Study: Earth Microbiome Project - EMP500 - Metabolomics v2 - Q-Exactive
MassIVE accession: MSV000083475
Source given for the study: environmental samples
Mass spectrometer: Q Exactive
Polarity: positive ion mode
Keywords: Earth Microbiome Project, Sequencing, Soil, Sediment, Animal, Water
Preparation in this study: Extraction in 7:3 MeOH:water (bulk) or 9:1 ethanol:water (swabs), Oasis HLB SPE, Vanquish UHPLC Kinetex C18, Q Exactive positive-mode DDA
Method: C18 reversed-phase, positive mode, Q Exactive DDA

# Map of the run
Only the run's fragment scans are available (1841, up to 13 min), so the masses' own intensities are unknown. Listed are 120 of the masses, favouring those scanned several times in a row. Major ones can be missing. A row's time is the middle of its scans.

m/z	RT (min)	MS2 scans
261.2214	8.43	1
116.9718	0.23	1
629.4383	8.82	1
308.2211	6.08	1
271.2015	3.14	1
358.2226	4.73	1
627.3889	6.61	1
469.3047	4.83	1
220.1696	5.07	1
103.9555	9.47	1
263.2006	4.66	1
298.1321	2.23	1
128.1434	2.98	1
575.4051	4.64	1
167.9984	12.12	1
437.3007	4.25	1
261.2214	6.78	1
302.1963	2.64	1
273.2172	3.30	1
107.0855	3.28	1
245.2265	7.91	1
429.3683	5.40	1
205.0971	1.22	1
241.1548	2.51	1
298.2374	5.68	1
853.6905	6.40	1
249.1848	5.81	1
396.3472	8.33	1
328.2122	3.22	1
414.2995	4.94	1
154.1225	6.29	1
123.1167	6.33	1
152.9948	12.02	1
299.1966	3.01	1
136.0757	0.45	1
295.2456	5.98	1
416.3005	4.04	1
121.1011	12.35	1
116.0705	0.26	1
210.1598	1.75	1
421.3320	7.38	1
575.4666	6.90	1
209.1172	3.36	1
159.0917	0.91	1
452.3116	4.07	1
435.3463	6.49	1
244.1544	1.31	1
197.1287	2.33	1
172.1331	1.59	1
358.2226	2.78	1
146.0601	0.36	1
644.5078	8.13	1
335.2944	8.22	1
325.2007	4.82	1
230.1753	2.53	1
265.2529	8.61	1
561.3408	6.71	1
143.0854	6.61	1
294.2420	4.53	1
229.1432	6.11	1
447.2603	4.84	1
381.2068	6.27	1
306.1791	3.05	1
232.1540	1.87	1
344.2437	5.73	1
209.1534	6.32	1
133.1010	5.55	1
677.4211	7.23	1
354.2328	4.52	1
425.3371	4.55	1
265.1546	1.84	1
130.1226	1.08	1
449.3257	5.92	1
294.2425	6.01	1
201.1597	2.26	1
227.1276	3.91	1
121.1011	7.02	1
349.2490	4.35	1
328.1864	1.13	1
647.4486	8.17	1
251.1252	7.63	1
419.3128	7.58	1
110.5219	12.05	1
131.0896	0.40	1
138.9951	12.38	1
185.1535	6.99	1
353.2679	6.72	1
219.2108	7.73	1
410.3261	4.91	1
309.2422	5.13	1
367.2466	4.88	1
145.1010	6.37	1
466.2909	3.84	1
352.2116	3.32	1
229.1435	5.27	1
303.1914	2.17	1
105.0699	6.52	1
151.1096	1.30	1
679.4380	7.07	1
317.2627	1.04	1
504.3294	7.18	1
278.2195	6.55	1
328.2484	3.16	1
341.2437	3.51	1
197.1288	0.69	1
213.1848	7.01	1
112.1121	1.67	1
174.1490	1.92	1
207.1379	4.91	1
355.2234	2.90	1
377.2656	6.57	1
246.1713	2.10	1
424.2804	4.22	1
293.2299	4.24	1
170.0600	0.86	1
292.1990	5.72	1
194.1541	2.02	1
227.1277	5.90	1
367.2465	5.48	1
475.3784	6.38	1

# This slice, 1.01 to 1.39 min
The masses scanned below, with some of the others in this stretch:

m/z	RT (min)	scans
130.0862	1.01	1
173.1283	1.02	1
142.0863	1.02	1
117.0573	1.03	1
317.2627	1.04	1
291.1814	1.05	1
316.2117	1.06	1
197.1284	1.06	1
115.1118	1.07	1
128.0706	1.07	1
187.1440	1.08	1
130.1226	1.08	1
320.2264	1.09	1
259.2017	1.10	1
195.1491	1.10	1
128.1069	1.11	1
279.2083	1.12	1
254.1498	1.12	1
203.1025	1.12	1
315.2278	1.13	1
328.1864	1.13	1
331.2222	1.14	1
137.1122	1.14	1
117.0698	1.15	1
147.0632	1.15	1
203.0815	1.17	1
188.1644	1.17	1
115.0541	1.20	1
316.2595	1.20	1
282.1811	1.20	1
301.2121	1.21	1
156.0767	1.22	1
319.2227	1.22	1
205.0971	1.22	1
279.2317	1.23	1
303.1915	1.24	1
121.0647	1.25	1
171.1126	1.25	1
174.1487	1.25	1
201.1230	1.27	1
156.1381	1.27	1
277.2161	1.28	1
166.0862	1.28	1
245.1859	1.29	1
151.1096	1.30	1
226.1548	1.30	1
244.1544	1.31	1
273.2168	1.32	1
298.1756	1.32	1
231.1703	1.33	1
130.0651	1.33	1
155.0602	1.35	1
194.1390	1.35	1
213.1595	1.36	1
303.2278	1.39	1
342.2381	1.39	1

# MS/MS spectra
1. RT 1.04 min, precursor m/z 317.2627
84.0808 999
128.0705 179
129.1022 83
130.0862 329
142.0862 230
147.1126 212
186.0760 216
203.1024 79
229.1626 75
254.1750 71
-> Tentative composition C16H34N3O3+. The selected precursor is its M+1 isotope peak.

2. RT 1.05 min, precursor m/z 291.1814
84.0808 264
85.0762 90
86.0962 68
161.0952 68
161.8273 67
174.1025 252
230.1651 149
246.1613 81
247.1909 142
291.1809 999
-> Neutral losses: CO2 to 247.1909. Low-mass fragments fit 174.1025 C10H12N3+, 86.0962 C5H12N+, 85.0762 C4H9N2+, 84.0808 C5H10N+. Tentative formulas, best first: C15H23N4O2+, score 0.47.

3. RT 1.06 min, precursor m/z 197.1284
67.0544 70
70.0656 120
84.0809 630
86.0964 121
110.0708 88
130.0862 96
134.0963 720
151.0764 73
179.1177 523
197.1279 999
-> Ion formula C10H17N2O2+; adduct and structure open.
Peaks: 197.1279 C10H17N2O2+ (precursor); 179.1177 C10H15N2O+ (H2O lost); 134.0963 C9H12N+ (CH5NO2 lost); 130.0862 C6H12NO2+ (C4H5N lost); 86.0964 C5H12N+; 84.0809 C5H10N+; 70.0656 C4H8N+; 67.0544 C5H7+

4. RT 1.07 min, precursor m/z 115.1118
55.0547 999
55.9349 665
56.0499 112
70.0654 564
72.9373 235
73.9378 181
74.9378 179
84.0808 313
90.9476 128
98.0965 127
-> Low-mass fragments fit 84.0808 C5H10N+, 70.0654 C4H8N+, 56.0499 C3H6N+, 55.0547 C4H7+.

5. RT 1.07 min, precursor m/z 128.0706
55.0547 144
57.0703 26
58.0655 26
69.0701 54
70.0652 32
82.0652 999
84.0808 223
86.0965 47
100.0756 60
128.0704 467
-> Ion formula C6H10NO2+; adduct and structure open.
Peaks: 128.0704 C6H10NO2+ (precursor); 100.0756 C5H10NO+ (CO lost); 84.0808 C5H10N+ (CO2 lost); 82.0652 C5H8N+ (CH2O2 lost); 69.0701 C5H9+ (CHNO2 lost); 55.0547 C4H7+ (C2H3NO2 lost)

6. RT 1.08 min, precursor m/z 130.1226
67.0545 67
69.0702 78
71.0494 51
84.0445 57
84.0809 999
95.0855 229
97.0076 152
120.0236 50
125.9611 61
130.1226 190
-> Ion formula C7H16NO+; adduct and structure open.
Peaks: 130.1226 C7H16NO+ (precursor); 95.0855 C7H11+ (H2O + NH3 lost); 84.0809 C5H10N+ (C2H6O lost); 71.0494 C4H7O+ (C3H9N lost); 69.0702 C5H9+ (C2H7NO lost); 67.0545 C5H7+

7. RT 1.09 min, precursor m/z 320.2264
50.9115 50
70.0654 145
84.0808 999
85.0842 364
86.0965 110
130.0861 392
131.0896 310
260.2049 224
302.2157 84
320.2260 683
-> Tentative composition C15H31N2O5+. The selected precursor is its M+1 isotope peak.

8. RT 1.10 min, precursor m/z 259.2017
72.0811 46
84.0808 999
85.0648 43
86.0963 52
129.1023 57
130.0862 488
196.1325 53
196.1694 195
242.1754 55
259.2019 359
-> C13H27N2O3+; most likely C13H26N2O3 as [M+H]+. No structure assigned.
Peaks: 259.2019 C13H27N2O3+ (precursor); 242.1754 C13H24NO3+ (NH3 lost); 196.1694 C12H22NO+ (CH5NO2 lost); 196.1325 C11H18NO2+; 130.0862 C6H12NO2+; 129.1023 C6H13N2O+; 86.0963 C5H12N+; 85.0648 C5H9O+; 84.0808 C5H10N+; 72.0811 C4H10N+

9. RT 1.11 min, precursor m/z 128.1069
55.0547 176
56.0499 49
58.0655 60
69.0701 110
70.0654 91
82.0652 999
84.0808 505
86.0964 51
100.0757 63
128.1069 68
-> Ion formula C7H14NO+; adduct and structure open.
Peaks: 128.1069 C7H14NO+ (precursor); 100.0757 C5H10NO+ (C2H4 lost); 86.0964 C5H12N+ (C2H2O lost); 84.0808 C5H10N+ (C2H4O lost); 82.0652 C5H8N+ (C2H6O lost); 70.0654 C4H8N+ (C3H6O lost); 69.0701 C5H9+ (C2H5NO lost); 58.0655 C3H8N+ (C4H6O lost); 56.0499 C3H6N+ (C4H8O lost); 55.0547 C4H7+ (C3H7NO lost)

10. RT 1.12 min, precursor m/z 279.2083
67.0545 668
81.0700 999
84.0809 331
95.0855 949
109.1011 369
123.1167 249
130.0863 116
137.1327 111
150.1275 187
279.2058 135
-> Low-mass fragments fit 150.1275 C10H16N+, 137.1327 C10H17+, 130.0863 C6H12NO2+, 123.1167 C9H15+, 109.1011 C8H13+, 95.0855 C7H11+, 84.0809 C5H10N+, 81.0700 C6H9+, 67.0545 C5H7+.

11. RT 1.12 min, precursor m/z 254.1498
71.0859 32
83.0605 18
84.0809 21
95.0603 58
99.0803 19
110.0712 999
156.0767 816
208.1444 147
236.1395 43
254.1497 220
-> [M+H]+ of C12H19N3O3: 2-(hexanoylamino)-3-(1H-imidazol-5-yl)propanoic acid, CCCCCC(=O)NC(Cc1cnc[nH]1)C(=O)O, or an isomer much like it. Likely class: Carboxylic acids and derivatives.
Possible structures for C12H19N3O3 [M+H]+ (probability): 2-(hexanoylamino)-3-(1H-imidazol-5-yl)propanoic acid, CCCCCC(=O)NC(Cc1cnc[nH]1)C(=O)O: 0.37; His-C6:0, CCCCCC(=O)NC(Cc1ncc[nH]1)C(=O)O: 0.04; something else: 0.59
Peaks: 254.1497 C12H20N3O3+ (precursor); 236.1395 C12H18N3O2+ (H2O lost); 208.1444 C11H18N3O+ (CH2O2 lost); 156.0767 C6H10N3O2+ (C6H10O lost); 110.0712 C5H8N3+; 95.0603 C5H7N2+

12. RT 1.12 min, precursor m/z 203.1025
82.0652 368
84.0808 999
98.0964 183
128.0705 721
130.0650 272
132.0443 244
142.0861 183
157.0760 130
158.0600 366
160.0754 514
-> Ion formula C8H15N2O4+; adduct and structure open. Likely class: Carboxylic acids and derivatives.
Peaks: 142.0861 C7H12NO2+ (CH3NO2 lost); 132.0443 C8H6NO+; 128.0705 C6H10NO2+ (C2H5NO2 lost); 98.0964 C6H12N+; 84.0808 C5H10N+; 82.0652 C5H8N+

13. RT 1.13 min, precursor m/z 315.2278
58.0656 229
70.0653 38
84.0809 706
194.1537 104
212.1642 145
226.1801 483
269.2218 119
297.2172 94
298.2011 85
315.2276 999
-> C16H31N2O4+; most likely C16H30N2O4 as [M+H]+. No structure assigned.
Peaks: 315.2276 C16H31N2O4+ (precursor); 298.2011 C16H28NO4+ (NH3 lost); 297.2172 C16H29N2O3+ (H2O lost); 269.2218 C15H29N2O2+ (CH2O2 lost); 226.1801 C13H24NO2+ (C3H7NO2 lost); 212.1642 C12H22NO2+; 194.1537 C12H20NO+; 84.0809 C5H10N+; 70.0653 C4H8N+; 58.0656 C3H8N+

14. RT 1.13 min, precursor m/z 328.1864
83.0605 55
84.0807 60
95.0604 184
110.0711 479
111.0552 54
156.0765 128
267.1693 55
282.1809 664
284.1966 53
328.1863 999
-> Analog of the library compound (CCCCCCCCC(=O)NC(Cc1c[nH]cn1)C(=O)O); mass difference +31.9898, +O2. So [M+H]+ of C15H25N3O5. Likely change: two more oxygens. Treat the relationship as a lead only.
Peaks: 328.1863 C15H26N3O5+ (precursor); 284.1966 C14H26N3O3+ (CO2 lost); 282.1809 C14H24N3O3+ (CH2O2 lost); 267.1693 C14H23N2O3+ (CH3NO2 lost); 156.0765 C6H10N3O2+; 111.0552 C5H7N2O+; 110.0711 C5H8N3+; 95.0604 C5H7N2+; 84.0807 C5H10N+; 83.0605 C4H7N2+

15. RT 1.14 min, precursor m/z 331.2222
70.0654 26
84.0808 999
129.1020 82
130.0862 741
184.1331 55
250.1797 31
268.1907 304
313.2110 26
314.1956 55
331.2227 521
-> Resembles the [M+H]+ spectrum of Lys-C8:0 (CCCCCCCC(=O)NC(CCCCN)C(=O)O, m/z 273.2173); the precursor differs by +C2H2O2. Ion C16H31N2O5+, neutral C16H30N2O5. The scaffold is a hypothesis.
Peaks: 331.2227 C16H31N2O5+ (precursor); 314.1956 C16H28NO5+ (NH3 lost); 268.1907 C15H26NO3+ (CH5NO2 lost); 184.1331 C10H18NO2+; 130.0862 C6H12NO2+; 129.1020 C6H13N2O+; 84.0808 C5H10N+; 70.0654 C4H8N+

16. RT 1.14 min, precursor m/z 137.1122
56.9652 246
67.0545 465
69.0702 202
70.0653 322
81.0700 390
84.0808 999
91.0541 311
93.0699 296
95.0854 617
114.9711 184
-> Unknown.

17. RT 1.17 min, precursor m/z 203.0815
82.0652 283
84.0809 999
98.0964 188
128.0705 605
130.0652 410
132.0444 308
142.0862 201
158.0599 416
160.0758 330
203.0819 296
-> Ion formula C11H11N2O2+; adduct and structure open.

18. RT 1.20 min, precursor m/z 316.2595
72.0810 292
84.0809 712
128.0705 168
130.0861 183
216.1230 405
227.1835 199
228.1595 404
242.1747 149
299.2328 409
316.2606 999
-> C16H34N3O3+; most likely C16H33N3O3 as [M+H]+. No structure assigned. This scan alone may not settle the call.
Possible structures for C16H33N3O3 [M+H]+ (probability): NCCCCNCCCNC(=O)CCCCCCCC(=O)O (in silico): 0.11; NCCCNCCCCNC(=O)CCCCCCCC(=O)O (in silico): 0.05; something else: 0.84
Peaks: 316.2606 C16H34N3O3+ (precursor); 299.2328 C16H31N2O3+ (NH3 lost); 242.1747 C13H24NO3+ (C3H10N2 lost); 228.1595 C12H22NO3+ (C4H12N2 lost); 130.0861 C6H12NO2+; 128.0705 C6H10NO2+; 84.0809 C5H10N+; 72.0810 C4H10N+

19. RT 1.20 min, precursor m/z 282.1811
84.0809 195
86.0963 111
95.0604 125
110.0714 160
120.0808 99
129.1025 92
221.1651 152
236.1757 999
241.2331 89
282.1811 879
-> Tentative composition C14H24N3O3+. Another ion of the same compound would help confirm this.
Peaks: 282.1811 C14H24N3O3+ (precursor); 236.1757 C13H22N3O+ (CH2O2 lost); 221.1651 C13H21N2O+ (CH3NO2 lost); 129.1025 C6H13N2O+; 120.0808 C8H10N+; 110.0714 C5H8N3+; 95.0604 C5H7N2+; 86.0963 C5H12N+; 84.0809 C5H10N+

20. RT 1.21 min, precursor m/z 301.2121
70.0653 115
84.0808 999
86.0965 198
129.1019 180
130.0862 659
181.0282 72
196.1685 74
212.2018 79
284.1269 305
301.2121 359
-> C15H29N2O4+; most likely C15H28N2O4 as [M+H]+. No structure assigned. Likely class: Carboxylic acids and derivatives.
Possible structures for C15H28N2O4 [M+H]+ (probability): 6-amino-2-(8-oxononanoylamino)hexanoic acid, CC(=O)CCCCCCC(=O)NC(CCCCN)C(=O)O: 0.09; 6-amino-2-(9-oxononanoylamino)hexanoic acid, NCCCCC(NC(=O)CCCCCCCC=O)C(=O)O: 0.09; something else: 0.82
Peaks: 301.2121 C15H29N2O4+ (precursor); 212.2018 C13H26NO+ (C2H3NO3 lost); 196.1685 C12H22NO+; 130.0862 C6H12NO2+; 129.1019 C6H13N2O+; 86.0965 C5H12N+; 84.0808 C5H10N+; 70.0653 C4H8N+

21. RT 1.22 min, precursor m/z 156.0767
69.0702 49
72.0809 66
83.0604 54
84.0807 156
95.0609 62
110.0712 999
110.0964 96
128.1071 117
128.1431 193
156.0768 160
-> [M+H]+ of C6H9N3O2; probably histidine, NC(Cc1c[nH]cn1)C(=O)O or a near isomer.
Possible structures for C6H9N3O2 [M+H]+ (probability): histidine, NC(Cc1c[nH]cn1)C(=O)O: 0.42; something else: 0.58
Peaks: 156.0768 C6H10N3O2+ (precursor); 110.0712 C5H8N3+ (CH2O2 lost); 95.0609 C5H7N2+ (CH3NO2 lost); 84.0807 C5H10N+ (CN2O2 lost); 83.0604 C4H7N2+ (C2H3NO2 lost); 72.0809 C4H10N+ (C2N2O2 lost); 69.0702 C5H9+ (CHN3O2 lost)

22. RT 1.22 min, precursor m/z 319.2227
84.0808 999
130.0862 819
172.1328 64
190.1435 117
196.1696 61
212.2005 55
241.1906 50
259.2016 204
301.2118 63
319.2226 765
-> C15H31N2O5+; most likely C15H30N2O5 as [M+H]+. No structure assigned. Likely class: Carboxylic acids and derivatives.
Peaks: 319.2226 C15H31N2O5+ (precursor); 301.2118 C15H29N2O4+ (H2O lost); 259.2016 C13H27N2O3+ (C2H4O2 lost); 241.1906 C13H25N2O2+ (C2H6O3 lost); 212.2005 C13H26NO+; 196.1696 C12H22NO+; 190.1435 C9H20NO3+; 172.1328 C9H18NO2+; 130.0862 C6H12NO2+; 84.0808 C5H10N+

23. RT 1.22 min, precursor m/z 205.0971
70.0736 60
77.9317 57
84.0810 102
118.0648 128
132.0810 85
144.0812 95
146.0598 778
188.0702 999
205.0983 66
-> [M+H]+, C11H12N2O2, NC(Cc1c[nH]c2ccccc12)C(=O)O, Tryptophan [level 2] Could also be O=C(O)CNCc1c[nH]c2ccccc12.
Peaks: 205.0983 C11H13N2O2+ (precursor); 188.0702 C11H10NO2+ (NH3 lost); 146.0598 C9H8NO+ (C2H5NO lost); 144.0812 C10H10N+ (CH3NO2 lost); 132.0810 C9H10N+ (C2H3NO2 lost); 118.0648 C8H8N+ (C3H5NO2 lost)

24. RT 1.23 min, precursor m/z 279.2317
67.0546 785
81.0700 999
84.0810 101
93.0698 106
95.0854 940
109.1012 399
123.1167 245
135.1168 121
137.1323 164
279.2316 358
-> C18H30O2, seen as [M+H]+: FA 18:3. Double-bond position and branching are not determined.
Peaks: 279.2316 C18H31O2+ (precursor); 137.1323 C10H17+; 135.1168 C10H15+; 123.1167 C9H15+; 109.1012 C8H13+; 95.0854 C7H11+; 93.0698 C7H9+; 81.0700 C6H9+; 67.0546 C5H7+

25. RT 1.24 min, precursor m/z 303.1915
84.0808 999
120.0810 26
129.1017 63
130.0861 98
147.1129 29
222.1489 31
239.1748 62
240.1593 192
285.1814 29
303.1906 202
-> C14H27N2O5+; most likely C14H26N2O5 as [M+H]+. No structure assigned. Likely class: Carboxylic acids and derivatives.
Possible structures for C14H26N2O5 [M+H]+ (probability): 8-[[(5S)-5-amino-5-carboxypentyl]amino]-8-oxooctanoic acid, NC(CCCCNC(=O)CCCCCCC(=O)O)C(=O)O (in silico): 0.07; 8-[[(1S)-5-amino-1-carboxypentyl]amino]-8-oxooctanoic acid, NCCCCC(NC(=O)CCCCCCC(=O)O)C(=O)O (in silico): 0.06; something else: 0.87
Peaks: 303.1906 C14H27N2O5+ (precursor); 240.1593 C13H22NO3+ (CH5NO2 lost); 239.1748 C13H23N2O2+ (CH2O2 + H2O lost); 130.0861 C6H12NO2+; 129.1017 C6H13N2O+; 84.0808 C5H10N+

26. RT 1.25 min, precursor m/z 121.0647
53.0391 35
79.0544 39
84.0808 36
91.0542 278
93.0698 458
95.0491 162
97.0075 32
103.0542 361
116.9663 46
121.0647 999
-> Ion formula C8H9O+; adduct and structure open. Likely class: Benzene and substituted derivatives.
Peaks: 121.0647 C8H9O+ (precursor); 103.0542 C8H7+ (H2O lost); 95.0491 C6H7O+ (C2H2 lost); 93.0698 C7H9+ (CO lost); 91.0542 C7H7+ (CH2O lost); 79.0544 C6H7+ (C2H2O lost); 53.0391 C4H5+ (C4H4O lost)

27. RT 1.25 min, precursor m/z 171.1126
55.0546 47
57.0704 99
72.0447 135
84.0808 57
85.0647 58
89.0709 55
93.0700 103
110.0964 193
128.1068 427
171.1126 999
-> Ion formula C8H15N2O2+; adduct and structure open.
Peaks: 171.1126 C8H15N2O2+ (precursor); 128.1068 C7H14NO+ (HNCO lost); 110.0964 C7H12N+ (CH3NO2 lost); 93.0700 C7H9+ (CH6N2O2 lost); 89.0709 C3H9N2O+ (C5H6O lost); 85.0647 C5H9O+ (C3H6N2O lost); 84.0808 C5H10N+ (C3H5NO2 lost); 72.0447 C3H6NO+ (C5H9NO lost); 57.0704 C4H9+; 55.0546 C4H7+

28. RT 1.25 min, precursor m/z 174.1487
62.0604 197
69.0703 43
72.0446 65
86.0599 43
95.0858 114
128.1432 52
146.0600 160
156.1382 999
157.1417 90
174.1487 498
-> C9H20NO2+; most likely C9H19NO2 as [M+H]+. No structure assigned.
Peaks: 174.1487 C9H20NO2+ (precursor); 156.1382 C9H18NO+ (H2O lost); 128.1432 C8H18N+ (CH2O2 lost); 95.0858 C7H11+; 86.0599 C4H8NO+ (C5H12O lost); 72.0446 C3H6NO+; 69.0703 C5H9+; 62.0604 C2H8NO+

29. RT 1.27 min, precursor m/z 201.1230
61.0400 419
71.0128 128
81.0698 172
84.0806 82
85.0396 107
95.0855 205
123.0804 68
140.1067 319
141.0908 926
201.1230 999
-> Ion formula C9H17N2O3+; adduct and structure open.
Peaks: 201.1230 C9H17N2O3+ (precursor); 141.0908 C8H13O2+ (CH4N2O lost); 140.1067 C8H14NO+ (CH3NO2 lost); 123.0804 C8H11O+ (CH6N2O2 lost); 95.0855 C7H11+; 85.0396 C3H5N2O+; 84.0806 C5H10N+; 81.0698 C6H9+; 71.0128 C3H3O2+

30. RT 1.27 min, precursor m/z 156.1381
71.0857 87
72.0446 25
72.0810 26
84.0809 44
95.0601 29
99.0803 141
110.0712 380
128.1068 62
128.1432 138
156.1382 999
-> Ion formula C9H18NO+; adduct and structure open.
Peaks: 156.1382 C9H18NO+ (precursor); 128.1432 C8H18N+ (CO lost); 128.1068 C7H14NO+ (C2H4 lost); 99.0803 C6H11O+ (C3H7N lost); 84.0809 C5H10N+ (C4H8O lost); 72.0810 C4H10N+ (C5H8O lost); 72.0446 C3H6NO+ (C6H12 lost); 71.0857 C5H11+ (C4H7NO lost)

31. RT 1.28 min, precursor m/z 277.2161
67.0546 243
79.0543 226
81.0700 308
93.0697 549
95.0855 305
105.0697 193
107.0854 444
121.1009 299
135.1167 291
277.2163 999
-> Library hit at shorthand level: FA 18:4 | C18H28O2 | [M+H]+.
Peaks: 277.2163 C18H29O2+ (precursor); 135.1167 C10H15+; 107.0854 C8H11+; 105.0697 C8H9+; 95.0855 C7H11+; 93.0697 C7H9+; 81.0700 C6H9+; 79.0543 C6H7+; 67.0546 C5H7+

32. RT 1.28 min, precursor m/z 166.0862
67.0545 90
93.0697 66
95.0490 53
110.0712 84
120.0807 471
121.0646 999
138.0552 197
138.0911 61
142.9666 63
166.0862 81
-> Ion formula C9H12NO2+; adduct and structure open.
Possible structures for C9H11NO2 [M+H]+ (probability): N-Formyltyramine, O=CNCCc1ccc(O)cc1: 0.06; Phenylalanine, NC(Cc1ccccc1)C(=O)O: 0.04; something else: 0.90
Peaks: 166.0862 C9H12NO2+ (precursor); 138.0911 C8H12NO+ (CO lost); 138.0552 C7H8NO2+ (C2H4 lost); 121.0646 C8H9O+ (CH3NO lost); 120.0807 C8H10N+ (CH2O2 lost); 95.0490 C6H7O+ (C3H5NO lost); 93.0697 C7H9+ (C2H3NO2 lost); 67.0545 C5H7+ (C4H5NO2 lost)

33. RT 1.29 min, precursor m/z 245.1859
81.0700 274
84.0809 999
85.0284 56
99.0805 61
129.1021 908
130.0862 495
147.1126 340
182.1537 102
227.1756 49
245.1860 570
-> C12H24N2O3, [M+H]+: CCCCCC(=O)NC(CCCCN)C(=O)O or an isomer (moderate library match).
Peaks: 245.1860 C12H25N2O3+ (precursor); 182.1537 C11H20NO+ (CH5NO2 lost); 147.1126 C6H15N2O2+ (C6H10O lost); 130.0862 C6H12NO2+; 129.1021 C6H13N2O+; 99.0805 C6H11O+; 84.0809 C5H10N+

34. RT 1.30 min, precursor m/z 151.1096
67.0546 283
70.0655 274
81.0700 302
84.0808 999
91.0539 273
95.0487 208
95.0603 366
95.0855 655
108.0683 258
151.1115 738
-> Low-mass fragments fit 95.0855 C7H11+, 95.0603 C5H7N2+, 95.0487 C6H7O+, 91.0539 C7H7+, 84.0808 C5H10N+, 81.0700 C6H9+.

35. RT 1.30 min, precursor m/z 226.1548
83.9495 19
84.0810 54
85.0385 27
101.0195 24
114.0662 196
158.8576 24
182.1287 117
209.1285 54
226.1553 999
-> C11H20N3O2+; most likely C11H19N3O2 as [M+H]+. No structure assigned.
Peaks: 226.1553 C11H20N3O2+ (precursor); 209.1285 C11H17N2O2+ (NH3 lost); 182.1287 C9H16N3O+ (C2H4O lost); 114.0662 C4H8N3O+; 84.0810 C5H10N+

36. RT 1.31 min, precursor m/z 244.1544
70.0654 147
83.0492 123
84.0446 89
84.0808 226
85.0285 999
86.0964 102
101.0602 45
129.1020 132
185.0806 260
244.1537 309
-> acylcarnitine; CAR 5:1; C12H21NO4; [M+H]+. Double-bond position and branching are not determined.
Peaks: 244.1537 C12H22NO4+ (precursor); 185.0806 C9H13O4+ (C3H9N lost); 101.0602 C5H9O2+; 86.0964 C5H12N+; 85.0285 C4H5O2+; 84.0808 C5H10N+; 84.0446 C4H6NO+; 83.0492 C5H7O+; 70.0654 C4H8N+

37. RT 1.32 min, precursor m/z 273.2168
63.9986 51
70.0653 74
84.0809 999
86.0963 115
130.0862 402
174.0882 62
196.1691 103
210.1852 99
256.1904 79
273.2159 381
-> C14H29N2O3+; most likely C14H28N2O3 as [M+H]+. No structure assigned.
Peaks: 273.2159 C14H29N2O3+ (precursor); 256.1904 C14H26NO3+ (NH3 lost); 210.1852 C13H24NO+ (CH5NO2 lost); 196.1691 C12H22NO+ (C2H7NO2 lost); 130.0862 C6H12NO2+; 86.0963 C5H12N+; 84.0809 C5H10N+; 70.0653 C4H8N+

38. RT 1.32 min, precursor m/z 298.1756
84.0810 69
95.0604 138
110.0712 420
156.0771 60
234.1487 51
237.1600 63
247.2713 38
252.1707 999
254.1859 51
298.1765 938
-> Tentative composition C14H24N3O4+. Likely class: Carboxylic acids and derivatives.
Possible structures for C14H23N3O4 [M+H]+ (probability): O=C(CCCCCCCO)NC(Cc1cnc[nH]1)C(=O)O (in silico): 0.06; CCCCCCC(O)C(=O)NC(Cc1cnc[nH]1)C(=O)O (in silico): 0.05; something else: 0.89
Peaks: 298.1765 C14H24N3O4+ (precursor); 254.1859 C13H24N3O2+ (CO2 lost); 252.1707 C13H22N3O2+ (CH2O2 lost); 237.1600 C13H21N2O2+ (CH3NO2 lost); 156.0771 C6H10N3O2+; 110.0712 C5H8N3+; 95.0604 C5H7N2+; 84.0810 C5H10N+

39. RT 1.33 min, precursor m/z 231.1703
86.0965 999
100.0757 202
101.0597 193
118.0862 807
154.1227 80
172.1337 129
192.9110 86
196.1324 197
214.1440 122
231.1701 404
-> C11H23N2O3+; most likely C11H22N2O3 as [M+H]+. No structure assigned.
Peaks: 231.1701 C11H23N2O3+ (precursor); 214.1440 C11H20NO3+ (NH3 lost); 196.1324 C11H18NO2+ (H2O + NH3 lost); 172.1337 C9H18NO2+ (C2H5NO lost); 154.1227 C9H16NO+ (C2H7NO2 lost); 118.0862 C5H12NO2+; 101.0597 C5H9O2+; 100.0757 C5H10NO+; 86.0965 C5H12N+

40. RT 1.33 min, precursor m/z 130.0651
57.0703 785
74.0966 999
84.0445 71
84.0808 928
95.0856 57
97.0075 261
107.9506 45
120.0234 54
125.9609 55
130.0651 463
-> Tentative composition C9H8N+. This scan alone may not settle the call.

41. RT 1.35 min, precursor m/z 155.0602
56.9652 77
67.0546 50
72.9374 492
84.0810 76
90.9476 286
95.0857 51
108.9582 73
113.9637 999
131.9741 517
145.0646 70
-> Not annotated.

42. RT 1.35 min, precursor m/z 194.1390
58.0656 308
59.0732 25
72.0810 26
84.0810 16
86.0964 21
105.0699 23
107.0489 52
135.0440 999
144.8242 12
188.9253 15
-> Low-mass fragments fit 58.0656 C3H8N+.

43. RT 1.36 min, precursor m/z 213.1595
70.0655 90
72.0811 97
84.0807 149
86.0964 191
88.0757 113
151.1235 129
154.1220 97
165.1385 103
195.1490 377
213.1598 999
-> Comes out with scan 39, and together they fit one molecule, C11H22N2O3, as [M+H]+ there and [M+H-H2O]+ here. The ion is then C11H21N2O2+.
Peaks: 213.1598 C11H21N2O2+ (precursor); 195.1490 C11H19N2O+ (H2O lost); 165.1385 C10H17N2+ (CH4O2 lost); 154.1220 C9H16NO+ (C2H5NO lost); 151.1235 C9H15N2+ (C2H6O2 lost); 88.0757 C4H10NO+; 86.0964 C5H12N+; 84.0807 C5H10N+; 72.0811 C4H10N+; 70.0655 C4H8N+

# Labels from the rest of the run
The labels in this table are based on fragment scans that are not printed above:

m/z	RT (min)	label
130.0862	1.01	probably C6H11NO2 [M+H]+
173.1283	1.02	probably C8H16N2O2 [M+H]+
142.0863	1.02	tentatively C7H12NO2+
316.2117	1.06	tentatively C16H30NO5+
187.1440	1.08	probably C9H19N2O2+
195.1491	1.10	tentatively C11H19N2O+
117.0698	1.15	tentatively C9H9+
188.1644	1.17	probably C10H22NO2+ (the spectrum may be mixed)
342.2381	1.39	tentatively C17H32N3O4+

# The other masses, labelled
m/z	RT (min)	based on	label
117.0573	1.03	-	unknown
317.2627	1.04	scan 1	perhaps an isotope peak of C16H34N3O3+
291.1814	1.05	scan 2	unknown
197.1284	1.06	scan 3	C10H17N2O2+
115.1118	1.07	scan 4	unknown
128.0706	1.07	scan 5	C6H10NO2+
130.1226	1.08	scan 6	C7H16NO+
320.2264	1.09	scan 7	perhaps an isotope peak of C15H31N2O5+
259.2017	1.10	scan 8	probably C13H26N2O3 [M+H]+
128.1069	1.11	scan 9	C7H14NO+
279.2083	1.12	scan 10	unknown
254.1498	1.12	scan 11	2-(hexanoylamino)-3-(1H-imidazol-5-yl)propanoic acid or an isomer, C12H19N3O3 [M+H]+
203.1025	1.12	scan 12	C8H15N2O4+
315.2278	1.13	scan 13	probably C16H30N2O4 [M+H]+
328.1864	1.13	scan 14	probably C15H25N3O5 [M+H]+
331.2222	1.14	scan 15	probably C16H30N2O5 [M+H]+
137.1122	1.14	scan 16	unknown
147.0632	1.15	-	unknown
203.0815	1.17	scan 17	probably C11H11N2O2+
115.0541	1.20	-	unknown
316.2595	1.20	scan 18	probably C16H33N3O3 [M+H]+
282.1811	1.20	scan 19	tentatively C14H24N3O3+
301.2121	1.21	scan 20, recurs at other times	probably C15H28N2O4 [M+H]+ (perhaps background, or a peak's tail)
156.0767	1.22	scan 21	likely histidine or an isomer, C6H9N3O2 [M+H]+
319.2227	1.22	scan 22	probably C15H30N2O5 [M+H]+
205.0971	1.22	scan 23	putatively Tryptophan or an isomer, C11H12N2O2 [M+H]+
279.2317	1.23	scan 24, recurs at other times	putatively FA 18:3, C18H30O2 [M+H]+ (perhaps background, or a peak's tail)
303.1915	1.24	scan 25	probably C14H26N2O5 [M+H]+
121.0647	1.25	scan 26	C8H9O+
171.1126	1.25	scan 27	C8H15N2O2+
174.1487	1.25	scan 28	probably C9H19NO2 [M+H]+
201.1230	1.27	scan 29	C9H17N2O3+
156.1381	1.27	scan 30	C9H18NO+
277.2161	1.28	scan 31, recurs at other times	putatively FA 18:4, C18H28O2 [M+H]+ (perhaps background, or a peak's tail)
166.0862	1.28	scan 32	C9H12NO2+
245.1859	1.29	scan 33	tentatively CCCCCC(=O)NC(CCCCN)C(=O)O or an isomer, C12H24N2O3 [M+H]+
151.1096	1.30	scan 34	unknown
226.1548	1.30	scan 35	probably C11H19N3O2 [M+H]+
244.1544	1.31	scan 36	CAR 5:1, C12H21NO4 [M+H]+
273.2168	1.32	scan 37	probably C14H28N2O3 [M+H]+
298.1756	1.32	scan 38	tentatively C14H24N3O4+
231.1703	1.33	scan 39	probably C11H22N2O3 [M+H]+
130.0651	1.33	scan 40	tentatively C9H8N+
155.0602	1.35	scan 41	unknown
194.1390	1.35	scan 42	unknown
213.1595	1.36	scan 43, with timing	probably [M+H-H2O]+ of the molecule that gives 231.1703 (C11H22N2O3)
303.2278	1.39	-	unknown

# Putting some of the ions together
- At 1.33 min, 2 masses probably come from one molecule, C11H22N2O3: 231.1703 [M+H]+ and 213.1595 [M+H-H2O]+.